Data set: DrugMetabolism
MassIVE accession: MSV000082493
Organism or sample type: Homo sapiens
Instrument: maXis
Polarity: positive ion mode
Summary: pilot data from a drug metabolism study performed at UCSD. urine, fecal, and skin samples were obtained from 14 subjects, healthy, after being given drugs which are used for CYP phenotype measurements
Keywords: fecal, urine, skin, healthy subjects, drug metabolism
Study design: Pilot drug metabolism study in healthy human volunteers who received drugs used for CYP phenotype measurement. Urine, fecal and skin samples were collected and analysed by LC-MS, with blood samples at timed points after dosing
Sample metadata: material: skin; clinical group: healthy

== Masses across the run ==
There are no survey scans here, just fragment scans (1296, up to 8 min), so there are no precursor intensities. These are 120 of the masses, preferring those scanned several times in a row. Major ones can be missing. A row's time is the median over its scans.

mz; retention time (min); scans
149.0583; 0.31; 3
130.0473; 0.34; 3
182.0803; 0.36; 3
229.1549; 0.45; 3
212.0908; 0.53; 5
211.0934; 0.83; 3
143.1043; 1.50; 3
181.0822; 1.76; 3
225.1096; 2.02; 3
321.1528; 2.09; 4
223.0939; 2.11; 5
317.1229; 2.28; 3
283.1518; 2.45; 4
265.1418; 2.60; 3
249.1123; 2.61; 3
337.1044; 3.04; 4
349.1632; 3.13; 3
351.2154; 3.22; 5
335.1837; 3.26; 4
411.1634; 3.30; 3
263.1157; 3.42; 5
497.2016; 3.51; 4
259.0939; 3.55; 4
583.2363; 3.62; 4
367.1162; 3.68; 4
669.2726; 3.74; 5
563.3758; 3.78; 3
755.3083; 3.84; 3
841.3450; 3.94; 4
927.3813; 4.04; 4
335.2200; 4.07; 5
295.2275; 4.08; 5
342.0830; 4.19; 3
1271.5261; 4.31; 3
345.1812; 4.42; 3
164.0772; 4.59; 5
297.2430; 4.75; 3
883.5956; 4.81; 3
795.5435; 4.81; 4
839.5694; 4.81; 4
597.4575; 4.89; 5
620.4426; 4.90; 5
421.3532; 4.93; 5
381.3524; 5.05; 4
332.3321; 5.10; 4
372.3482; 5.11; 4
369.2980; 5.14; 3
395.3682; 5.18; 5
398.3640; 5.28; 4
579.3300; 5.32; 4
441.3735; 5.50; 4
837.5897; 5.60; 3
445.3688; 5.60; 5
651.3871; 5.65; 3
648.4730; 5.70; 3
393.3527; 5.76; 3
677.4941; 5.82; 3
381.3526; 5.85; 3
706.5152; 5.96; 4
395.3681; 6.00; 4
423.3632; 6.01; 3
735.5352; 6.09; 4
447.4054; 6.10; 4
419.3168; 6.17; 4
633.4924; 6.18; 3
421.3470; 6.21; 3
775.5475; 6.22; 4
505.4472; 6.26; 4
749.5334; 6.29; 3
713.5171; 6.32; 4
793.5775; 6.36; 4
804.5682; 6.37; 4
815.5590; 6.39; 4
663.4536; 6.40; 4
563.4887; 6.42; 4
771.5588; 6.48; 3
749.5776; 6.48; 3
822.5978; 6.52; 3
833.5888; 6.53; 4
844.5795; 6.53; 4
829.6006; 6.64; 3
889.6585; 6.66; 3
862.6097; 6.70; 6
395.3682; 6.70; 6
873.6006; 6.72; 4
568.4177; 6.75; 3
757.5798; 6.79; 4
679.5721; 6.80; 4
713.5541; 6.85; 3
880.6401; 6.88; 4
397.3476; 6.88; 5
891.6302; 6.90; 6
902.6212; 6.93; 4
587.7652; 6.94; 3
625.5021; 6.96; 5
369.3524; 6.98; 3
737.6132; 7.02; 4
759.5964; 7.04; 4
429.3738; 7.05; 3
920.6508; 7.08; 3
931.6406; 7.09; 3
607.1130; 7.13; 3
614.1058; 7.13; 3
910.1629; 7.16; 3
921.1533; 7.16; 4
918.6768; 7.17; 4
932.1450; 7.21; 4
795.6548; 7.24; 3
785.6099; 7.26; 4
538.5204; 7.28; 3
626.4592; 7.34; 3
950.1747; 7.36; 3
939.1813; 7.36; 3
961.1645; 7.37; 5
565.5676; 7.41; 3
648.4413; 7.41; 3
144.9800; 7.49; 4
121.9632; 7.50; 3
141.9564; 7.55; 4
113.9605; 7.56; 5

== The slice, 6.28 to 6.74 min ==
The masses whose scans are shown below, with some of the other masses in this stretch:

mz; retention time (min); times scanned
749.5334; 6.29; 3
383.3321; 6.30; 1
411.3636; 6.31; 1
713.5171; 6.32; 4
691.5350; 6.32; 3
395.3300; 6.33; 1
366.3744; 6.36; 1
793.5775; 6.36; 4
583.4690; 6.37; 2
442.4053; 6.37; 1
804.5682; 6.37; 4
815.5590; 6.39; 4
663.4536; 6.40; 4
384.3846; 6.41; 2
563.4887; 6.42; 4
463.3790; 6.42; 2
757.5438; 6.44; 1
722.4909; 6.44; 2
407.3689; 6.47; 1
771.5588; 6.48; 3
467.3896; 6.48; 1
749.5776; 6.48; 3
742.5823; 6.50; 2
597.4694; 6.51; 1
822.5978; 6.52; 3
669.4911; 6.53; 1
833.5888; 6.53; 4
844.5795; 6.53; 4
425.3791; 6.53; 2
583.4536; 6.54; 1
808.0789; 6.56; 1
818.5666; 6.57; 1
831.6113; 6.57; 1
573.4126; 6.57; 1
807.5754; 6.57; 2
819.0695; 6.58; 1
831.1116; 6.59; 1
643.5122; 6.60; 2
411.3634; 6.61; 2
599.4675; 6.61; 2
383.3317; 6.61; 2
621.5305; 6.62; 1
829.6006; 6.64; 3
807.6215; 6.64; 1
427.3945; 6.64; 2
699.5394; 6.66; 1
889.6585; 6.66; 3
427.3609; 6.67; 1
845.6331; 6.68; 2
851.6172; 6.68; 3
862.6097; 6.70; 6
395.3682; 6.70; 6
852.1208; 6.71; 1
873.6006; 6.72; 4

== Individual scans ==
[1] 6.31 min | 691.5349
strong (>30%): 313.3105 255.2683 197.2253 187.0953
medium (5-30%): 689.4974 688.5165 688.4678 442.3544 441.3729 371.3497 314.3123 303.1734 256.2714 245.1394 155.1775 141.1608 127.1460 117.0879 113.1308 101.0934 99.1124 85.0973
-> Low-mass fragments fit 155.1775 C11H23+, 127.1460 C9H19+, 113.1308 C8H17+. Formula: undetermined. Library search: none.

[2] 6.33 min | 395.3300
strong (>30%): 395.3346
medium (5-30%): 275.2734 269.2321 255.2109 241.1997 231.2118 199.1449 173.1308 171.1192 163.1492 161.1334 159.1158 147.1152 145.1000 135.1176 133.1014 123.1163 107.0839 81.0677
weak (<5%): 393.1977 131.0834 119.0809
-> Formula candidates: C28H43O+, score 0.72. Under C28H43O+: peaks explained: 275.2734 C20H35+, 255.2109 C19H27+, 231.2118 C17H27+, 173.1308 C13H17+, 161.1334 C12H17+, 159.1158 C12H15+, 147.1152 C11H15+, 145.1000 C11H13+, 135.1176 C10H15+, 133.1014 C10H13+, 131.0834 C10H11+, 123.1163 C9H15+, 107.0839 C8H11+. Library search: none.

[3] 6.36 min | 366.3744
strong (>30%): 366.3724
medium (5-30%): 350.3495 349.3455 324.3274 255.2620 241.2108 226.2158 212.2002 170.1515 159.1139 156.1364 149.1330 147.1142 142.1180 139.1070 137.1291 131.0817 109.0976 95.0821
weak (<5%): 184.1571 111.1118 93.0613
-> Probably FA 24:1 amide, C24H47NO, as [M+H]+.

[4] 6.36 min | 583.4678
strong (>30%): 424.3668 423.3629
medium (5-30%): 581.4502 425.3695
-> Ion formula C38H63O4+; adduct and structure open. Likely class: Prenol lipids.
Peak assignments: m/z 423.3629 C30H47O+

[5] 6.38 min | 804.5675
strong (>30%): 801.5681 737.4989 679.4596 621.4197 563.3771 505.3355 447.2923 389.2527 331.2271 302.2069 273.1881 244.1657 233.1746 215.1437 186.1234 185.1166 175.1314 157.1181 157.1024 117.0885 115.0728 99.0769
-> Ion formula probably C45H79N3O7P+. This ion alone may not settle the call.
Peak assignments: m/z 175.1314 C9H19O3+ | m/z 185.1166 C10H17O3+ | m/z 186.1234 C8H16N3O2+ | m/z 215.1437 C15H19O+ | m/z 244.1657 C11H22N3O3+ | m/z 505.3355 C25H50N2O6P+ | m/z 563.3771 C28H56N2O7P+ | m/z 621.4197 C36H62O6P+ | m/z 679.4596 C39H68O7P+ | m/z 737.4989 C44H70N2O5P+

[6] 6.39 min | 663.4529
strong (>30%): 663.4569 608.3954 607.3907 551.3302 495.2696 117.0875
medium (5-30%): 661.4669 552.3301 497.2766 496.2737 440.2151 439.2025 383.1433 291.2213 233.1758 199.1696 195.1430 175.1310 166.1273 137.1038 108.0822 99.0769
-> [M+H]+ of C42H63O4P; a weak lead is Tris(2,4-di-tert-butylphenyl)phosphate, CC(C)(C)c1ccc(OP(=O)(Oc2ccc(C(C)(C)C)cc2C(C)(C)C)Oc2ccc(C(C)(C)C)cc2C(C)(C)C)c(C(C)(C)C)c1 or something close to it.

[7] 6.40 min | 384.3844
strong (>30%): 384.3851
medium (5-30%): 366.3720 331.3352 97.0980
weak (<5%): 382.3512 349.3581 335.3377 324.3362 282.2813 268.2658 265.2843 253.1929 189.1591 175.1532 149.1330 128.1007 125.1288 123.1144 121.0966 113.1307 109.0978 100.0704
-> Ion formula C24H50NO2+; adduct and structure open.

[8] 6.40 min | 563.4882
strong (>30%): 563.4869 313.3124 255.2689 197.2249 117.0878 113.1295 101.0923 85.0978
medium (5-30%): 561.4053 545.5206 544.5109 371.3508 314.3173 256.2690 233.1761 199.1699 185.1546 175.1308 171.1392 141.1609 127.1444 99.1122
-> Ion C32H67O7+, likely [M+H]+ of C32H66O7; structure open.

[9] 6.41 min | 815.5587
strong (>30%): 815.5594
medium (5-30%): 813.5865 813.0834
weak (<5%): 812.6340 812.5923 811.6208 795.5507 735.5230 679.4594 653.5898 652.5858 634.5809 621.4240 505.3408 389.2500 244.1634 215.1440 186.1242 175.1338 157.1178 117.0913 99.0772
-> Ion formula probably C46H81NaO8P+. This ion alone may not settle the call.

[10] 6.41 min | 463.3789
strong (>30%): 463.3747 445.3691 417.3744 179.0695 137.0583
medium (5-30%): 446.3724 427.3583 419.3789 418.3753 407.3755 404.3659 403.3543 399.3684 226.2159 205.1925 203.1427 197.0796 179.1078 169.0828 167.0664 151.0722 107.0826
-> Ion formula probably C29H51O4+.
Candidates for C29H50O4 [M+H]+, with the chance of each: Alpha-Tocospiro A, CC(=O)C1(O)C(C)=C(C)C(=O)C12CCC(C)(CCCC(C)CCCC(C)CCCC(C)C)O2 (0.10) | CC(=O)C12OC(C)(CCCC(C)CCCC(C)CCCC(C)C)CCC1(O)C(=O)C(C)=C2C (0.04) | none of these (0.86)
Peak assignments: m/z 137.0583 C8H9O2+ | m/z 179.0695 C10H11O3+ | m/z 197.0796 C10H13O4+ | m/z 203.1427 C14H19O+ | m/z 205.1925 C15H25+ | m/z 403.3543 C27H47O2+ | m/z 417.3744 C28H49O2+ | m/z 427.3583 C29H47O2+ | m/z 445.3691 C29H49O3+ | m/z 463.3747 C29H51O4+ precursor

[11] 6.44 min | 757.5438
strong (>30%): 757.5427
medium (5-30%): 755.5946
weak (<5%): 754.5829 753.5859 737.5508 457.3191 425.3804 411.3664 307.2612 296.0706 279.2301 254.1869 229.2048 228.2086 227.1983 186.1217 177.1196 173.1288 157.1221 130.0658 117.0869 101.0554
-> Ion formula probably C40H78NaO11+. This ion alone may not settle the call.

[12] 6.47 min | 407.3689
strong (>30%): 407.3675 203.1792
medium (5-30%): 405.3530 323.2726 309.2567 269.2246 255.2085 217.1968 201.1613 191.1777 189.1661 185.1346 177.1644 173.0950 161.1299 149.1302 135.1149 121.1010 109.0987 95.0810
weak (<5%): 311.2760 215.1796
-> Ion formula probably C30H47+.
Candidates for C30H50O2 [M+H-2H2O]+, with the chance of each: Betulin, C=C(C)C1CCC2(CO)CCC3(C)C(CCC4C5(C)CCC(O)C(C)(C)C5CCC43C)C12 (0.26) | none of these (0.74)
Peak assignments: m/z 121.1010 C9H13+ | m/z 135.1149 C10H15+ | m/z 149.1302 C11H17+ | m/z 177.1644 C13H21+ | m/z 191.1777 C14H23+ | m/z 201.1613 C15H21+ | m/z 203.1792 C15H23+ | m/z 215.1796 C16H23+ | m/z 255.2085 C19H27+ | m/z 269.2246 C20H29+ | m/z 309.2567 C23H33+ | m/z 323.2726 C24H35+ | m/z 407.3675 C30H47+ precursor

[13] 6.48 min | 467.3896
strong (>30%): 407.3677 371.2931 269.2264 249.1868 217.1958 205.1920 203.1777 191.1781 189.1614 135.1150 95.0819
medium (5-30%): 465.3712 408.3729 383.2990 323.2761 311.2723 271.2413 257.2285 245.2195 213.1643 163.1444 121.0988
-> Ion formula C32H51O2+; adduct and structure open. Likely class: Prenol lipids.
Candidates, with the chance of each: CC(=O)OC1CCC2(C)C(CCC3(C)C2CCC2C4C5OCC4(CCC5(C)C)CCC23C)C1(C)C as [M+H-H2O]+ (0.19) | C=C(C)C1CCC=C2CCC3(C)C(CCC4C5(C)CCC(OC(C)=O)C(C)(C)C5CCC43C)C21 as [M+H]+ (0.08) | none of these (0.73)
Peak assignments: m/z 135.1150 C10H15+ | m/z 189.1614 C14H21+ | m/z 191.1781 C14H23+ | m/z 203.1777 C15H23+ | m/z 205.1920 C15H25+ | m/z 213.1643 C16H21+ | m/z 217.1958 C16H25+ | m/z 269.2264 C20H29+ | m/z 271.2413 C20H31+ | m/z 311.2723 C23H35+ | m/z 371.2931 C25H39O2+ | m/z 407.3677 C30H47+

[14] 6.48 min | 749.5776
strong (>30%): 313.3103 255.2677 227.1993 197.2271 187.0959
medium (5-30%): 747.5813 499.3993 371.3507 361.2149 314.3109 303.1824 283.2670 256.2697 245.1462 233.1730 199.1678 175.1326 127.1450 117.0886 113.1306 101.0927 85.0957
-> Low-mass fragments fit 113.1306 C8H17+. Formula: undetermined. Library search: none.

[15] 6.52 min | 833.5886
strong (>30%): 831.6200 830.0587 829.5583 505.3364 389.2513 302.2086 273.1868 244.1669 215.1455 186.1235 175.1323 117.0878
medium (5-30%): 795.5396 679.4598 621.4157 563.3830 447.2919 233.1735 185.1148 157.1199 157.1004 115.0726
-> Ion formula probably C48H83NO8P+. The selected precursor is its M+1 isotope peak.

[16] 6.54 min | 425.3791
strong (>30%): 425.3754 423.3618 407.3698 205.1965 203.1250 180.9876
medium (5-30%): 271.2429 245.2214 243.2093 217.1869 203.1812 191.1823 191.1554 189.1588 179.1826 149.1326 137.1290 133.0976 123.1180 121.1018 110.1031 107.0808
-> Ion formula C30H49O+; adduct and structure open.

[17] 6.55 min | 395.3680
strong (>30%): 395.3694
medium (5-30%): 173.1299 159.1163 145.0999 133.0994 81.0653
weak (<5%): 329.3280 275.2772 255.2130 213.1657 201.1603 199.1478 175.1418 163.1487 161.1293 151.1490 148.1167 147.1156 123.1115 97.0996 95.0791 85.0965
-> Ion formula probably C29H47+. Likely class: Steroids and steroid derivatives.
Candidates, with the chance of each: Ikshusterol, CCC(CCC(C)C1CCC2C3C(O)C=C4CC(O)CCC4(C)C3CCC12C)C(C)C as [M+H-2H2O]+ (0.19) | Stigmast-4-ene-3,6-diol, CCC(CCC(C)C1CCC2C3CC(O)C4=CC(O)CCC4(C)C3CCC12C)C(C)C as [M+H-2H2O]+ (0.04) | CCC(CCC(C)C1CCC2C3C=CC4=CC=CCC4(C)C3CCC12C)C(C)C as [M+H]+ (0.04) | none of these (0.73)
Peak assignments: m/z 97.0996 C7H13+ | m/z 133.0994 C10H13+ | m/z 145.0999 C11H13+ | m/z 147.1156 C11H15+ | m/z 151.1490 C11H19+ | m/z 159.1163 C12H15+ | m/z 163.1487 C12H19+ | m/z 173.1299 C13H17+ | m/z 199.1478 C15H19+ | m/z 395.3694 C29H47+ precursor

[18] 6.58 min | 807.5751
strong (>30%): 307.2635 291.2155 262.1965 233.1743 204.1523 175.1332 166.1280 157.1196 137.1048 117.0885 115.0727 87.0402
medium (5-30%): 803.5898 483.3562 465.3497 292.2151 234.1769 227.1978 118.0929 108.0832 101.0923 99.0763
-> Ion formula probably C46H81NO8P+. The selected precursor is its M+1 isotope peak.

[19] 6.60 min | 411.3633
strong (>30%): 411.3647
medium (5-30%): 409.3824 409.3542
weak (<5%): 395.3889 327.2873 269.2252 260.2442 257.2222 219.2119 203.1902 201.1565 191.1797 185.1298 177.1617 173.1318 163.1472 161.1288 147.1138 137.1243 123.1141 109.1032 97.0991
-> Ion formula probably C29H47O+. This scan alone may not settle the call.

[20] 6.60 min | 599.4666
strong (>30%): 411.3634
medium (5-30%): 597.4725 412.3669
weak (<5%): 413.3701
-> Ion C38H63O5+, likely [M+H]+ of C38H62O5; structure open.
Candidates for C38H62O5 [M+H]+, with the chance of each: CCC(CCC(C)C1CCC2C3C(=O)C=C4CC(OC(=O)CCCCCCCC(=O)O)CCC4(C)C3CCC12C)C(C)C (in silico) (0.15) | none of these (0.85)
Peak assignments: m/z 411.3634 C29H47O+

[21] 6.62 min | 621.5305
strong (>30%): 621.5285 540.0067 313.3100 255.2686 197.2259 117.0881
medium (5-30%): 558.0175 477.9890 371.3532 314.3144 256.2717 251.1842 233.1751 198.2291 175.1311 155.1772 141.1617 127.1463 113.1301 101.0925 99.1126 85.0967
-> Ion C35H73O8+, likely [M+H]+ of C35H72O8; structure open. Likely class: Organooxygen compounds.
Candidates for C35H72O8 [M+H]+, with the chance of each: CCCCCCCCCCCCCCOCC(C)OCC(C)OCC(C)OCC(C)OCC(C)OCC(C)OCC(C)O (in silico) (0.14) | none of these (0.86)
Peak assignments: m/z 127.1463 C9H19+ | m/z 141.1617 C10H21+ | m/z 155.1772 C11H23+ | m/z 175.1311 C9H19O3+ | m/z 197.2259 C14H29+ | m/z 233.1751 C12H25O4+ | m/z 251.1842 C12H27O5+ | m/z 255.2686 C17H35O+ | m/z 313.3100 C20H41O2+ | m/z 371.3532 C23H47O3+ | m/z 621.5285 C35H73O8+ precursor

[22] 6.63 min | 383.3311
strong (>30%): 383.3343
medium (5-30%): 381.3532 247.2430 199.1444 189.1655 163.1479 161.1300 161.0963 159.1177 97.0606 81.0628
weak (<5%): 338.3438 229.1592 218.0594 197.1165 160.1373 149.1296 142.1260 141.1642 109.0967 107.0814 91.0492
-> Low-mass fragments fit 163.1479 C12H19+, 141.1642 C10H21+. Formula: undetermined. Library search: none.

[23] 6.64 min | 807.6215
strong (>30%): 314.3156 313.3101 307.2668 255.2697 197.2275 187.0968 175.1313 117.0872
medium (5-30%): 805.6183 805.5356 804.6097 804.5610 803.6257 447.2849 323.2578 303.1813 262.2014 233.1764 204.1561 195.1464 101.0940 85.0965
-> Ion formula probably C43H88N2O9P+. This ion alone may not settle the call.
Peak assignments: m/z 101.0940 C6H13O+ | m/z 175.1313 C9H19O3+ | m/z 195.1464 C11H19N2O+ | m/z 197.2275 C14H29+ | m/z 255.2697 C17H35O+ | m/z 262.2014 C13H28NO4+ | m/z 313.3101 C20H41O2+

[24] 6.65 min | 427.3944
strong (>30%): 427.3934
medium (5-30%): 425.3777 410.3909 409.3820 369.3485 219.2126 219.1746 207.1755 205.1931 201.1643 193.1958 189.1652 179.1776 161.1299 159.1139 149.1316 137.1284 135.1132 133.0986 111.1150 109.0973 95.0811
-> Ion formula C30H51O+; adduct and structure open.

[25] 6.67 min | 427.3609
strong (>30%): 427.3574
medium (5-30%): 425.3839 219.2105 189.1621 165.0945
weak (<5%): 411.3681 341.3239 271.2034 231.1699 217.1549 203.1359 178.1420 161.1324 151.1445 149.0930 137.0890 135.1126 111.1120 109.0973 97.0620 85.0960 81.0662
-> Low-mass fragments fit 161.1324 C12H17+. Formula: undetermined. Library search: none.

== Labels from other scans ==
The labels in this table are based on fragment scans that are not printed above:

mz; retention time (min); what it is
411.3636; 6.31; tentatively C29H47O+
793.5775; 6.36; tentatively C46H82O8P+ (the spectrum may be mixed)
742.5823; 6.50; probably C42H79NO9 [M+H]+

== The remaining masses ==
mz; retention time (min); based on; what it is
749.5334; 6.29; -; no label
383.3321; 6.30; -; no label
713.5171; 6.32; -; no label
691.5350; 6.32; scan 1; no label
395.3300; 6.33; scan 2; no label
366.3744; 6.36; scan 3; likely FA 24:1 amide, C24H47NO [M+H]+, usually a lab contaminant
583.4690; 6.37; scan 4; C38H63O4+
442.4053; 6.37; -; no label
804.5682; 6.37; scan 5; tentatively C45H79N3O7P+
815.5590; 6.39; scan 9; tentatively C46H81NaO8P+
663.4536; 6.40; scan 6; tentatively Tris(2,4-di-tert-butylphenyl)phosphate or an isomer, C42H63O4P [M+H]+, usually a lab contaminant
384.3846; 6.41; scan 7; probably C24H50NO2+
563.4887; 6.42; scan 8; probably C32H66O7 [M+H]+
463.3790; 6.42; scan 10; tentatively C29H51O4+
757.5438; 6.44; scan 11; tentatively C40H78NaO11+
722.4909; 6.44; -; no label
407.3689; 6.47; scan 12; tentatively C30H47+
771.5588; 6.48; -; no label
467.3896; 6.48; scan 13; C32H51O2+
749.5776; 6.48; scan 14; no label
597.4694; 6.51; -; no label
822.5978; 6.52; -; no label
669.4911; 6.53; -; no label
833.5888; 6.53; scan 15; perhaps an isotope peak of C48H83NO8P+
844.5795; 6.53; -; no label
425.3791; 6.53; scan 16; probably C30H49O+
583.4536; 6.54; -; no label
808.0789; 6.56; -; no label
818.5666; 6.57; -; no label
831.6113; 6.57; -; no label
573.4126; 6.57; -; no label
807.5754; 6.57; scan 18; perhaps an isotope peak of C46H81NO8P+
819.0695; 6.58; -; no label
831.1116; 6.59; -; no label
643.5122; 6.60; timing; probably [M+Na]+ of the molecule that gives 621.5305 (C35H72O8)
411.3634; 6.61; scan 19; tentatively C29H47O+
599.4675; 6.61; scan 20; probably C38H62O5 [M+H]+
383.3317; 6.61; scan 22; no label
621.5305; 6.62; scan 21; probably C35H72O8 [M+H]+
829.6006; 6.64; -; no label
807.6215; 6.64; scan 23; tentatively C43H88N2O9P+
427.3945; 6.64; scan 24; probably C30H51O+
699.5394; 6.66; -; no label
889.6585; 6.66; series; probably an ethoxylated polymer, in a series 44.026 Da apart in neutral mass
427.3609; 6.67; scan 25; no label
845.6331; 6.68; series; probably an ethoxylated polymer, in a series 44.026 Da apart in neutral mass
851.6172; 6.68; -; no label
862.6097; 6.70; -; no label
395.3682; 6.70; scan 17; tentatively C29H47+
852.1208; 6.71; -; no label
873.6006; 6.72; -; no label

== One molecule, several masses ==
- At 6.62 min, 2 masses probably come from one molecule, C35H72O8: 621.5305 [M+H]+ and 643.5122 [M+Na]+.